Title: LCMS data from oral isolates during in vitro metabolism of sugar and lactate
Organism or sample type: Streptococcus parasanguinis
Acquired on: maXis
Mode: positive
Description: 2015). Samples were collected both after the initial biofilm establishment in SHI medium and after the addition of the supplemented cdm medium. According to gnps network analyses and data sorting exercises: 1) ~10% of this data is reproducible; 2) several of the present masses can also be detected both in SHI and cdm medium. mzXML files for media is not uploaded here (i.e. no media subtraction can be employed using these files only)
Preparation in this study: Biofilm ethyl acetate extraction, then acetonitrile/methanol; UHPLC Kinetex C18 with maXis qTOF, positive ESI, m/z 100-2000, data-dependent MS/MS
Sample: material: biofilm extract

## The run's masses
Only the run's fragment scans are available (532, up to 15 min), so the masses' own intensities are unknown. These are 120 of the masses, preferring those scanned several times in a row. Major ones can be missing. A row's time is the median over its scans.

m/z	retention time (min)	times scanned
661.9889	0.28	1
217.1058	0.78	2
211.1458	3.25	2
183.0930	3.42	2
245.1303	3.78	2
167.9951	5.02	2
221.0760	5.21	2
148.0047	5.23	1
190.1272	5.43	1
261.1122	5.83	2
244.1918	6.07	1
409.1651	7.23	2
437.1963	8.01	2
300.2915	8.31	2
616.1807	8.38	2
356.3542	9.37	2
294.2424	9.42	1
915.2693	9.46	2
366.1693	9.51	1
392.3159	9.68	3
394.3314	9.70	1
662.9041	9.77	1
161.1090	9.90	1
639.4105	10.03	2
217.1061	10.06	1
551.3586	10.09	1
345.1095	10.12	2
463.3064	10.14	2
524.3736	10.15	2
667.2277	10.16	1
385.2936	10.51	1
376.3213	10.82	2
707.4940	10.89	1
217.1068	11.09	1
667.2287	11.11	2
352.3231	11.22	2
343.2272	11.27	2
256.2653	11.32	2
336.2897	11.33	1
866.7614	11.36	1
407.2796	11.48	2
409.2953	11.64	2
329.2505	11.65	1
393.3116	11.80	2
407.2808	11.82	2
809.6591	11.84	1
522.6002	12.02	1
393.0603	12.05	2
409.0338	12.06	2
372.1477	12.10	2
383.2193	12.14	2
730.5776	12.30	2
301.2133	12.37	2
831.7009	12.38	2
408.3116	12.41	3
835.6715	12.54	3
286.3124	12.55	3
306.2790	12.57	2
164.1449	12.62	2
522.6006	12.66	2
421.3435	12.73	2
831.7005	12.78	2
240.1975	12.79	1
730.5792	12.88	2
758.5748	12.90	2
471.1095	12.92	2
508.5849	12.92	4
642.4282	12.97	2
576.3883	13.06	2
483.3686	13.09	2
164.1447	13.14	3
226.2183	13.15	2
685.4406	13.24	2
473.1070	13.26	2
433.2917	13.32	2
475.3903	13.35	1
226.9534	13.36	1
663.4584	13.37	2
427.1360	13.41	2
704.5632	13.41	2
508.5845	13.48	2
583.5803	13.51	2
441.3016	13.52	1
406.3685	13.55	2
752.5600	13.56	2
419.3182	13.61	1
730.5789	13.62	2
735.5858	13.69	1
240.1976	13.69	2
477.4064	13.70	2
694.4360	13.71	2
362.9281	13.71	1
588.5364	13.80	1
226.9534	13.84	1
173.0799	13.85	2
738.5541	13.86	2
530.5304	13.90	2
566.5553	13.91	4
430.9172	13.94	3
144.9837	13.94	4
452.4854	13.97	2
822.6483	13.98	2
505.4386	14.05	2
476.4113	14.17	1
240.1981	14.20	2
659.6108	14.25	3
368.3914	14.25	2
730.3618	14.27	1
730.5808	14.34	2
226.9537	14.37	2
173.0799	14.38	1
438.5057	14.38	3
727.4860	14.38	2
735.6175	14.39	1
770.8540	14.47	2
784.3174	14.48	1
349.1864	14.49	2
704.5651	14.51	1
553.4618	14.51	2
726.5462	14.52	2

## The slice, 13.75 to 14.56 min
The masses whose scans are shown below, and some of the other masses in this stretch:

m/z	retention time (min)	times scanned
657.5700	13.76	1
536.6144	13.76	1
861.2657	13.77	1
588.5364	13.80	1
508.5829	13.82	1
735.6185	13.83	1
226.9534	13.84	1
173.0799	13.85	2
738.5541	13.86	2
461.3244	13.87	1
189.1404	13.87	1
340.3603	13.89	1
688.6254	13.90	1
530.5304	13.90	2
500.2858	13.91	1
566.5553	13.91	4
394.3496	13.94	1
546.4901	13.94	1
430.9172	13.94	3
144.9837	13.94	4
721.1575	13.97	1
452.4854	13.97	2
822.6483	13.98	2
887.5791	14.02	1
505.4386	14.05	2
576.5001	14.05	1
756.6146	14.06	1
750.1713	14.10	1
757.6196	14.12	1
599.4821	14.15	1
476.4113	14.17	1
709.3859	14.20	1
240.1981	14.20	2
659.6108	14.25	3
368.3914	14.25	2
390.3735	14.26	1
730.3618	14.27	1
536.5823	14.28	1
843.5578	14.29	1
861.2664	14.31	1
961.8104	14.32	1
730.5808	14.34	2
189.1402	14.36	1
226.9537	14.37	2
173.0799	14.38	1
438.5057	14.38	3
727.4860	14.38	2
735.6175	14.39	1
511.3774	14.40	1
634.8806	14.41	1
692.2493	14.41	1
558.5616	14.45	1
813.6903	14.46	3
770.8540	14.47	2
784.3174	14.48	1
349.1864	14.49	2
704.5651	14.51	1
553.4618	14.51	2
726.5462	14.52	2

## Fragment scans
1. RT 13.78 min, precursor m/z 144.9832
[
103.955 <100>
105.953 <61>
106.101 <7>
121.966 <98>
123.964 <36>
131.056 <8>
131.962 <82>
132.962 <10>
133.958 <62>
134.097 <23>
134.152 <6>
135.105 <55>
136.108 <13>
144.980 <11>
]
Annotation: Likely inorganic or metal-containing ion. Estimated probability 0.80.

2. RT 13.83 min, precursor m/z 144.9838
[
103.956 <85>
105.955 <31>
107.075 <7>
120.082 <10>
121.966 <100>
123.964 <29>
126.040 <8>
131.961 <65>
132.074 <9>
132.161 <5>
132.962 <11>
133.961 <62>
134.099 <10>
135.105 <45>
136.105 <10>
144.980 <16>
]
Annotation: Likely inorganic or metal-containing ion. Estimated probability 0.80.

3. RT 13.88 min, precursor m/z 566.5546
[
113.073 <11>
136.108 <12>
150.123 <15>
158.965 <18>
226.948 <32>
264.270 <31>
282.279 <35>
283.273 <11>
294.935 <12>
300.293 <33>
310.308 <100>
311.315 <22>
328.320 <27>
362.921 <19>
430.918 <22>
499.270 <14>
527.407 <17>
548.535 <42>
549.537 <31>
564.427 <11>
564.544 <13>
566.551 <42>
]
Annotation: The fragments point to ceramide: Cer 18:1;O2/18:0, C36H71NO3, [M+H]+.
Fragment ions:
  m/z 566.551 C36H72NO3+ (precursor)
  m/z 548.535 C36H70NO2+ (H2O lost)
  m/z 328.320 C20H42NO2+
  m/z 310.308 C20H40NO+
  m/z 282.279 C18H36NO+
  m/z 264.270 C18H34N+

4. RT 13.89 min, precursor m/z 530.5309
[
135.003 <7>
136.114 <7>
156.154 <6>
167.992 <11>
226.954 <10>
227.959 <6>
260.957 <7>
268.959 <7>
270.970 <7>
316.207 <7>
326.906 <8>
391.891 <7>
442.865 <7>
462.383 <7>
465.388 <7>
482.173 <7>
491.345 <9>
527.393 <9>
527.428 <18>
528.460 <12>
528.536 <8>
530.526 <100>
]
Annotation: Ion formula probably C34H69NNaO+. Another ion of the same compound would help confirm this.

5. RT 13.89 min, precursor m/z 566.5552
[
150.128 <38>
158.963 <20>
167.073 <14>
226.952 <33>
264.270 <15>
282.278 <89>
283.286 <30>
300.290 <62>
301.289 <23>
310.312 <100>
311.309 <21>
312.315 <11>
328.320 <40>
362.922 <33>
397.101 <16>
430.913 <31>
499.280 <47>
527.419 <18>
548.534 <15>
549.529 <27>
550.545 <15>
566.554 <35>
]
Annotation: Ion formula probably C36H72NO3+. Estimated probability 0.60.
Fragment ions:
  m/z 566.554 C36H72NO3+ (precursor)
  m/z 549.529 C36H69O3+ (NH3 lost)
  m/z 548.534 C36H70NO2+ (H2O lost)
  m/z 328.320 C20H42NO2+
  m/z 310.312 C20H40NO+
  m/z 301.289 C22H37+
  m/z 300.290 C18H38NO2+
  m/z 282.278 C18H36NO+
  m/z 264.270 C18H34N+
  m/z 150.128 C10H16N+

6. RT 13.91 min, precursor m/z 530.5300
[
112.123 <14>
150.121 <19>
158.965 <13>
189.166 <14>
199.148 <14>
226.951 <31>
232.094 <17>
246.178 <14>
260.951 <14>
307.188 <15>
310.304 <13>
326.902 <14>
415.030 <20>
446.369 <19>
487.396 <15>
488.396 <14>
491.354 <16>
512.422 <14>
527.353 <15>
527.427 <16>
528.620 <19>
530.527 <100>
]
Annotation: Ion formula probably C34H69NNaO+. Another ion of the same compound would help confirm this. Much of the strong signal is not assigned to this ion.

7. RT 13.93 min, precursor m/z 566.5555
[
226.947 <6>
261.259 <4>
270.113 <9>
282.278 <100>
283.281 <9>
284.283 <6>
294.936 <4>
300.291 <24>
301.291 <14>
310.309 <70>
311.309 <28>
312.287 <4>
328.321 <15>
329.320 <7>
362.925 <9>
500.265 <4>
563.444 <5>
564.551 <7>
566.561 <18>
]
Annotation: Ion C36H72NO3+, likely [M+H]+ of C36H71NO3; structure open. Estimated probability 0.95.
Structure candidates for C36H71NO3 [M+H]+, most likely first:
  CCCCCCCCCCCCCCCCCC(=O)NCCOC(=O)CCCCCCCCCCCCCCC (in silico) (0.08)
  CCCCCCCCCCCCCCCCCC(=O)OCCNC(=O)CCCCCCCCCCCCCCC (in silico) (0.06)
  N-hexadecanoyl-N-(2-hydroxyethyl)octadecanamide, CCCCCCCCCCCCCCCCCC(=O)N(CCO)C(=O)CCCCCCCCCCCCCCC (0.05)
  something else (0.81)
Fragment ions:
  m/z 328.321 C20H42NO2+
  m/z 312.287 C19H38NO2+
  m/z 310.309 C20H40NO+
  m/z 301.291 C22H37+
  m/z 300.291 C18H38NO2+
  m/z 282.278 C18H36NO+
  m/z 261.259 C19H33+

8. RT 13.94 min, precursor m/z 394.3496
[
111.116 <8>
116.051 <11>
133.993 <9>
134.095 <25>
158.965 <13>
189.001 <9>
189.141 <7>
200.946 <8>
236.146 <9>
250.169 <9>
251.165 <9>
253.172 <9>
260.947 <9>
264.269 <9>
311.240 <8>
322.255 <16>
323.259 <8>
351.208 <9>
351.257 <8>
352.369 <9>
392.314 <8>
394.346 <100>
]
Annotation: Ion formula probably C28H44N+. A better scan would help confirm this.

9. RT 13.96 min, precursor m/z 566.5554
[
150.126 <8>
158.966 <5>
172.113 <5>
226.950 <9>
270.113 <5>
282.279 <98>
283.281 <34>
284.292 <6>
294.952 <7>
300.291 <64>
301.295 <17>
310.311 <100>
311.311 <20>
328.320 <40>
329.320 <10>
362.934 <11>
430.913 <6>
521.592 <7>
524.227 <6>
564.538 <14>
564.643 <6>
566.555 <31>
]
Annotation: Ion C36H72NO3+, likely [M+H]+ of C36H71NO3; structure open. Estimated probability 0.95.
Structure candidates for C36H71NO3 [M+H]+, most likely first:
  CCCCCCCCCCCCCCCCCC(=O)NCCOC(=O)CCCCCCCCCCCCCCC (in silico) (0.08)
  CCCCCCCCCCCCCCCCCC(=O)OCCNC(=O)CCCCCCCCCCCCCCC (in silico) (0.06)
  N-hexadecanoyl-N-(2-hydroxyethyl)octadecanamide, CCCCCCCCCCCCCCCCCC(=O)N(CCO)C(=O)CCCCCCCCCCCCCCC (0.05)
  something else (0.81)
Fragment ions:
  m/z 566.555 C36H72NO3+ (precursor)
  m/z 328.320 C20H42NO2+
  m/z 310.311 C20H40NO+
  m/z 300.291 C18H38NO2+
  m/z 284.292 C18H38NO+
  m/z 282.279 C18H36NO+
  m/z 150.126 C10H16N+

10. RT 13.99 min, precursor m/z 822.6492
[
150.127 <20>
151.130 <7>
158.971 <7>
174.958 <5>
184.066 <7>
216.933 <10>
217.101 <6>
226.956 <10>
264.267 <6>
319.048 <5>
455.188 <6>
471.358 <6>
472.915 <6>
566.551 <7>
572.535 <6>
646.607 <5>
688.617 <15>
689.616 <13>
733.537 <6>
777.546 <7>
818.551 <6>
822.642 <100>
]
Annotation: Tentatively the lipid HexCer 40:1;O3 (C46H89NO9, [M+Na]+). Another ion of the same compound would help confirm this. Estimated probability 0.63.
Fragment ions:
  m/z 822.642 C46H89NNaO9+ (precursor)
  m/z 646.607 C40H81NNaO3+
  m/z 566.551 C36H72NO3+
  m/z 217.101 C17H13+

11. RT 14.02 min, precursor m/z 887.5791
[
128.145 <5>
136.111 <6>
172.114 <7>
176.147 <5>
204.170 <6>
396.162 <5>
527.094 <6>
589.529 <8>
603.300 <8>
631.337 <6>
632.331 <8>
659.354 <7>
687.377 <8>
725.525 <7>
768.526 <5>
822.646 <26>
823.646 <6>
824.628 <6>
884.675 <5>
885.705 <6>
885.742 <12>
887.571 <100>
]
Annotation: Mass differences fit C6H10O5 to 725.525. Low-mass fragments fit 128.145 C8H18N+. No confident formula. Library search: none.

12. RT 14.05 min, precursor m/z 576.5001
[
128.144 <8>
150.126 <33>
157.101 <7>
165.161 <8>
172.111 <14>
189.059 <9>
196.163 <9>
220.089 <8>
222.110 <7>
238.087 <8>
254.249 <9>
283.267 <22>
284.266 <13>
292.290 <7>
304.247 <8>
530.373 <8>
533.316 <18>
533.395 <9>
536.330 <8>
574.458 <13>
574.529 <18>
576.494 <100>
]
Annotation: Ion formula probably C34H67NNaO4+. Another ion of the same compound would help confirm this.

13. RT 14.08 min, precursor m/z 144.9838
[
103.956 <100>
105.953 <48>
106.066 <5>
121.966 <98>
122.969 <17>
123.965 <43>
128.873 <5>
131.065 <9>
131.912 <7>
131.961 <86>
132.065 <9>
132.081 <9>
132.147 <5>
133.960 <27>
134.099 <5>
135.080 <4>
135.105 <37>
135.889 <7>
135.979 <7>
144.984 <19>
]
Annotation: Likely inorganic or metal-containing ion. Estimated probability 0.80.

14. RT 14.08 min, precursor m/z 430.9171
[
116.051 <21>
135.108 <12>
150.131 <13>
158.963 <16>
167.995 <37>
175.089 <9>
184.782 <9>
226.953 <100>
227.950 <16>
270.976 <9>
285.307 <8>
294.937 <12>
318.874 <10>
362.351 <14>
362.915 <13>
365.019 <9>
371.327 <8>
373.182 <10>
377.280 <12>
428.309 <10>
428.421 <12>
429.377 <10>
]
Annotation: Likely salt cluster ion. A better scan would help confirm this. Estimated probability 0.65.

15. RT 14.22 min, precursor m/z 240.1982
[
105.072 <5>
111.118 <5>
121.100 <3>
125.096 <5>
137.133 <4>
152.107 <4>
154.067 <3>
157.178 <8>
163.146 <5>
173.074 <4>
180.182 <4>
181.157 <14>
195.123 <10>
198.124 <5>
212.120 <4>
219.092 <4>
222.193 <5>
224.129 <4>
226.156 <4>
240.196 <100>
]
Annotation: Ion formula probably C14H26NO2+. A better scan would help confirm this.

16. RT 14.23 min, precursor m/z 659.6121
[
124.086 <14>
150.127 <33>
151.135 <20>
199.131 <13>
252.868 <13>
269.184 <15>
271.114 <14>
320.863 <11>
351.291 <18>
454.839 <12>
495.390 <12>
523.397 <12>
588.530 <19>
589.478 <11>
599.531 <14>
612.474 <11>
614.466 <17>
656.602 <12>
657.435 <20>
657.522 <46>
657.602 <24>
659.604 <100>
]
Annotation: No confident formula. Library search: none.

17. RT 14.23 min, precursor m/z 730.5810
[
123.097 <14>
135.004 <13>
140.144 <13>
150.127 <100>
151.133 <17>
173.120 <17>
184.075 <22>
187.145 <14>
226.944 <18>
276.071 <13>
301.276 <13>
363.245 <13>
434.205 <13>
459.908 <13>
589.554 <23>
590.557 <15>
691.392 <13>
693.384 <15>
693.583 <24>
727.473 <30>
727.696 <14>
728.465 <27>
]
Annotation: Mass differences fit C2H8NO4P to 589.554. Low-mass fragments fit 140.144 C9H18N+. No confident formula. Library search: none.

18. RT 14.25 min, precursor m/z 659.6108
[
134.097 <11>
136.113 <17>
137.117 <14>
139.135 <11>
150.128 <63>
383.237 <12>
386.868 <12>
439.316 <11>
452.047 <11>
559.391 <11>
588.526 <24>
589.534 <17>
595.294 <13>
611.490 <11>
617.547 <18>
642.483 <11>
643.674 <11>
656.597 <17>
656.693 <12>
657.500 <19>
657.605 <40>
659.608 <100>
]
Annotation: Low-mass fragments fit 150.128 C10H16N+, 136.113 C9H14N+. No confident formula. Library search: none.

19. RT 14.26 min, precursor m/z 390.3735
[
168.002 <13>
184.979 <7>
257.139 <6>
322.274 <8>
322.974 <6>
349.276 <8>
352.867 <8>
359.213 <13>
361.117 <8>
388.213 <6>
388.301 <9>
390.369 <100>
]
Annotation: Ion formula probably C24H49NNaO+. Another ion of the same compound would help confirm this.

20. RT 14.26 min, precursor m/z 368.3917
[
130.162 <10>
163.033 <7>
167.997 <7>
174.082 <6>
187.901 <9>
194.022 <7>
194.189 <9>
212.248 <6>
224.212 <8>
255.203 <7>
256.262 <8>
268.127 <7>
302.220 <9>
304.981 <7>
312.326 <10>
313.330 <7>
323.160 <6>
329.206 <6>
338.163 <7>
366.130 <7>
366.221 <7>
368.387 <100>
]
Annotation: Ion formula probably C24H50NO+. A better scan would help confirm this.

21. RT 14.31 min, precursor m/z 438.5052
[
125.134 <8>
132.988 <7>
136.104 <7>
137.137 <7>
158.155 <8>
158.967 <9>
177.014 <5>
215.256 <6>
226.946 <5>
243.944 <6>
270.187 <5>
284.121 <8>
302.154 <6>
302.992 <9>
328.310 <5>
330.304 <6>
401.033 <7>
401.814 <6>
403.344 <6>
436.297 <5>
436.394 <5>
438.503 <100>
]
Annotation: Ion formula probably C30H64N+. A better scan would help confirm this.

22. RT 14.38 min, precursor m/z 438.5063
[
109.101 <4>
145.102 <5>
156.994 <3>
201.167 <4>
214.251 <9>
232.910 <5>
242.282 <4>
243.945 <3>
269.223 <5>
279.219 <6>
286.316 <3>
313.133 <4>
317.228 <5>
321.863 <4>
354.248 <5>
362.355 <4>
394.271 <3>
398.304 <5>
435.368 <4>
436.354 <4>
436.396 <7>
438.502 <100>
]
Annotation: Ion formula probably C30H64N+. A better scan would help confirm this.

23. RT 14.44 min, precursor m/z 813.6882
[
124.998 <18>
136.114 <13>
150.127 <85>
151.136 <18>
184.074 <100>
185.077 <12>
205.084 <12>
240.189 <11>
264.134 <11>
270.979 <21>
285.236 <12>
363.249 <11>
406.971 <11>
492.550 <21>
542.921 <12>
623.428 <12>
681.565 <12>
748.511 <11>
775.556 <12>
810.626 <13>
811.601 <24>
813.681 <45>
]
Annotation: Level 3: SM 42:2;O2 | C47H93N2O6P | [M+H]+.
Fragment ions:
  m/z 813.681 C47H94N2O6P+ (precursor)
  m/z 492.550 C34H70N+
  m/z 264.134 C11H23NO4P+
  m/z 150.127 C10H16N+

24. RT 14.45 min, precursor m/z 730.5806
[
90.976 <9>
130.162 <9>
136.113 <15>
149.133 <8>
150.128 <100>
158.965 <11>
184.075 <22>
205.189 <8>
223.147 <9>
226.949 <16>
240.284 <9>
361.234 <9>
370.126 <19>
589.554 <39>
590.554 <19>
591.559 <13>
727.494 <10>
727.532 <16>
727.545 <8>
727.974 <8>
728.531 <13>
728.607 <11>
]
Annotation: Ion formula probably C41H81NO7P+. Estimated probability 0.58.
Fragment ions:
  m/z 589.554 C39H73O3+
  m/z 361.234 C22H33O4+
  m/z 150.128 C10H16N+
  m/z 149.133 C11H17+
  m/z 136.113 C9H14N+

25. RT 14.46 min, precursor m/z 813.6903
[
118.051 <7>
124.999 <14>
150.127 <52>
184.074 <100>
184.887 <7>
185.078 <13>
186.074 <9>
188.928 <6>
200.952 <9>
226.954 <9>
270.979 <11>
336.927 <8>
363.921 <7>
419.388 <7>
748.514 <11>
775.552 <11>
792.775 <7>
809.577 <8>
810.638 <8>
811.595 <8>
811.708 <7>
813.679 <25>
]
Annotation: Ion C47H94N2O6P+, likely [M+H]+ of C47H93N2O6P; structure open. Estimated probability 0.75.
Fragment ions:
  m/z 813.679 C47H94N2O6P+ (precursor)
  m/z 150.127 C10H16N+

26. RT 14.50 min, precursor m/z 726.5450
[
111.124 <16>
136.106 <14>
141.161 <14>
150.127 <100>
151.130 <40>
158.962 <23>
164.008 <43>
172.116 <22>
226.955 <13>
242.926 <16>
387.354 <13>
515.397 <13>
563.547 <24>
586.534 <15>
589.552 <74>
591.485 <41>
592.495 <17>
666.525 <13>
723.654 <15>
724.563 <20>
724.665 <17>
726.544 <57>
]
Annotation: Ion formula probably C39H78NNaO7P+. Another ion of the same compound would help confirm this.

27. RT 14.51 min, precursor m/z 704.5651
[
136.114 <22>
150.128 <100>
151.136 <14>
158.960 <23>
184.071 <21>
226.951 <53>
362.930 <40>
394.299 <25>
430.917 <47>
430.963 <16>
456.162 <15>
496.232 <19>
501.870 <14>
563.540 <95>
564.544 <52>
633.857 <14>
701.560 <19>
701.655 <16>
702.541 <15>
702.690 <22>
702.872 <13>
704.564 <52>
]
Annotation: Ion formula probably C39H79NO7P+. A better scan would help confirm this. Much of the strong signal is not assigned to this ion.

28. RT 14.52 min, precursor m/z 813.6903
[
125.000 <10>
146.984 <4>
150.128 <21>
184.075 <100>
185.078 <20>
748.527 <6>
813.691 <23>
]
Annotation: Likely the lipid SM 42:2;O2 (C47H93N2O6P, [M+H]+). Estimated probability 0.75.
Fragment ions:
  m/z 813.691 C47H94N2O6P+ (precursor)
  m/z 184.075 C12H10NO+
  m/z 150.128 C10H16N+
  m/z 146.984 C4H4O4P+
  m/z 125.000 C2H6O4P+

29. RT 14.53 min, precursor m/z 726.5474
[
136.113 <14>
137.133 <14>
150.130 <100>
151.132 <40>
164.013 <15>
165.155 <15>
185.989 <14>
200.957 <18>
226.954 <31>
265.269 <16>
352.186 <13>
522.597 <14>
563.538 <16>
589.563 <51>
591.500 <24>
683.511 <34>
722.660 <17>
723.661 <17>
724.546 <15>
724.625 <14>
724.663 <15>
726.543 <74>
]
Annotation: Ion formula probably C39H78NNaO7P+. Another ion of the same compound would help confirm this.

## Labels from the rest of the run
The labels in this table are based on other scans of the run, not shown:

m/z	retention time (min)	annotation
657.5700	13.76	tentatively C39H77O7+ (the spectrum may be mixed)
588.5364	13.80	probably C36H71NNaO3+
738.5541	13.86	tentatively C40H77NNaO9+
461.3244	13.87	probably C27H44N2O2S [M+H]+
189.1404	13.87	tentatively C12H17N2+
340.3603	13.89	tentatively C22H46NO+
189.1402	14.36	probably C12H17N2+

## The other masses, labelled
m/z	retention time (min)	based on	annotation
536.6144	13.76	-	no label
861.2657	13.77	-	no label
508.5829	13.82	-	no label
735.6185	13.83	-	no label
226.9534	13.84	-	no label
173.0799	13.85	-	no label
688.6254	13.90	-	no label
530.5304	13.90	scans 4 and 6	tentatively C34H69NNaO+
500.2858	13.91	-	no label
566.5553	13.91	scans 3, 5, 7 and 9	Cer 18:1;O2/18:0, C36H71NO3 [M+H]+
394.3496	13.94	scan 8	tentatively C28H44N+
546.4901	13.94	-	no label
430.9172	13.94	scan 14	probably a salt cluster ion
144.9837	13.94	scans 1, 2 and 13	probably an inorganic or metal-containing ion
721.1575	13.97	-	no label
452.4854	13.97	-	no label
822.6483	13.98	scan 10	tentatively HexCer 40:1;O3, C46H89NO9 [M+Na]+
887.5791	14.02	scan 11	no label
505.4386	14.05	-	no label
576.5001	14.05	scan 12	tentatively C34H67NNaO4+
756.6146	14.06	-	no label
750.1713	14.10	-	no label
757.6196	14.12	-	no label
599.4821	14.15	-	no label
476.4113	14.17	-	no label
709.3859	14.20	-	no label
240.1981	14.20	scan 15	tentatively C14H26NO2+
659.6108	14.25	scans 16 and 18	no label
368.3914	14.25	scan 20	tentatively C24H50NO+
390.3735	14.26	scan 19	tentatively C24H49NNaO+
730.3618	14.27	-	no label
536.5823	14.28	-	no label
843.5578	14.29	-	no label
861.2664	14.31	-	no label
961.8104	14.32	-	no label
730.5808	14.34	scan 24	tentatively C41H81NO7P+
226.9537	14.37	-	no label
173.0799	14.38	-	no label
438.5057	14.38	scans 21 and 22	tentatively C30H64N+
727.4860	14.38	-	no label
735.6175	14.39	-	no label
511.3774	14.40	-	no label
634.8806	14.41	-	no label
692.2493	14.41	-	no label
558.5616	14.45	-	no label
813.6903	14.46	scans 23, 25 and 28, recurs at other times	SM 42:2;O2, C47H93N2O6P [M+H]+ (perhaps background, or a peak's tail)
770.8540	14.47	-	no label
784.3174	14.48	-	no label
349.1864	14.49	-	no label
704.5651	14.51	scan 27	tentatively C39H79NO7P+ (the spectrum may be mixed)
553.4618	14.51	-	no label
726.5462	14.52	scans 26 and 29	tentatively C39H78NNaO7P+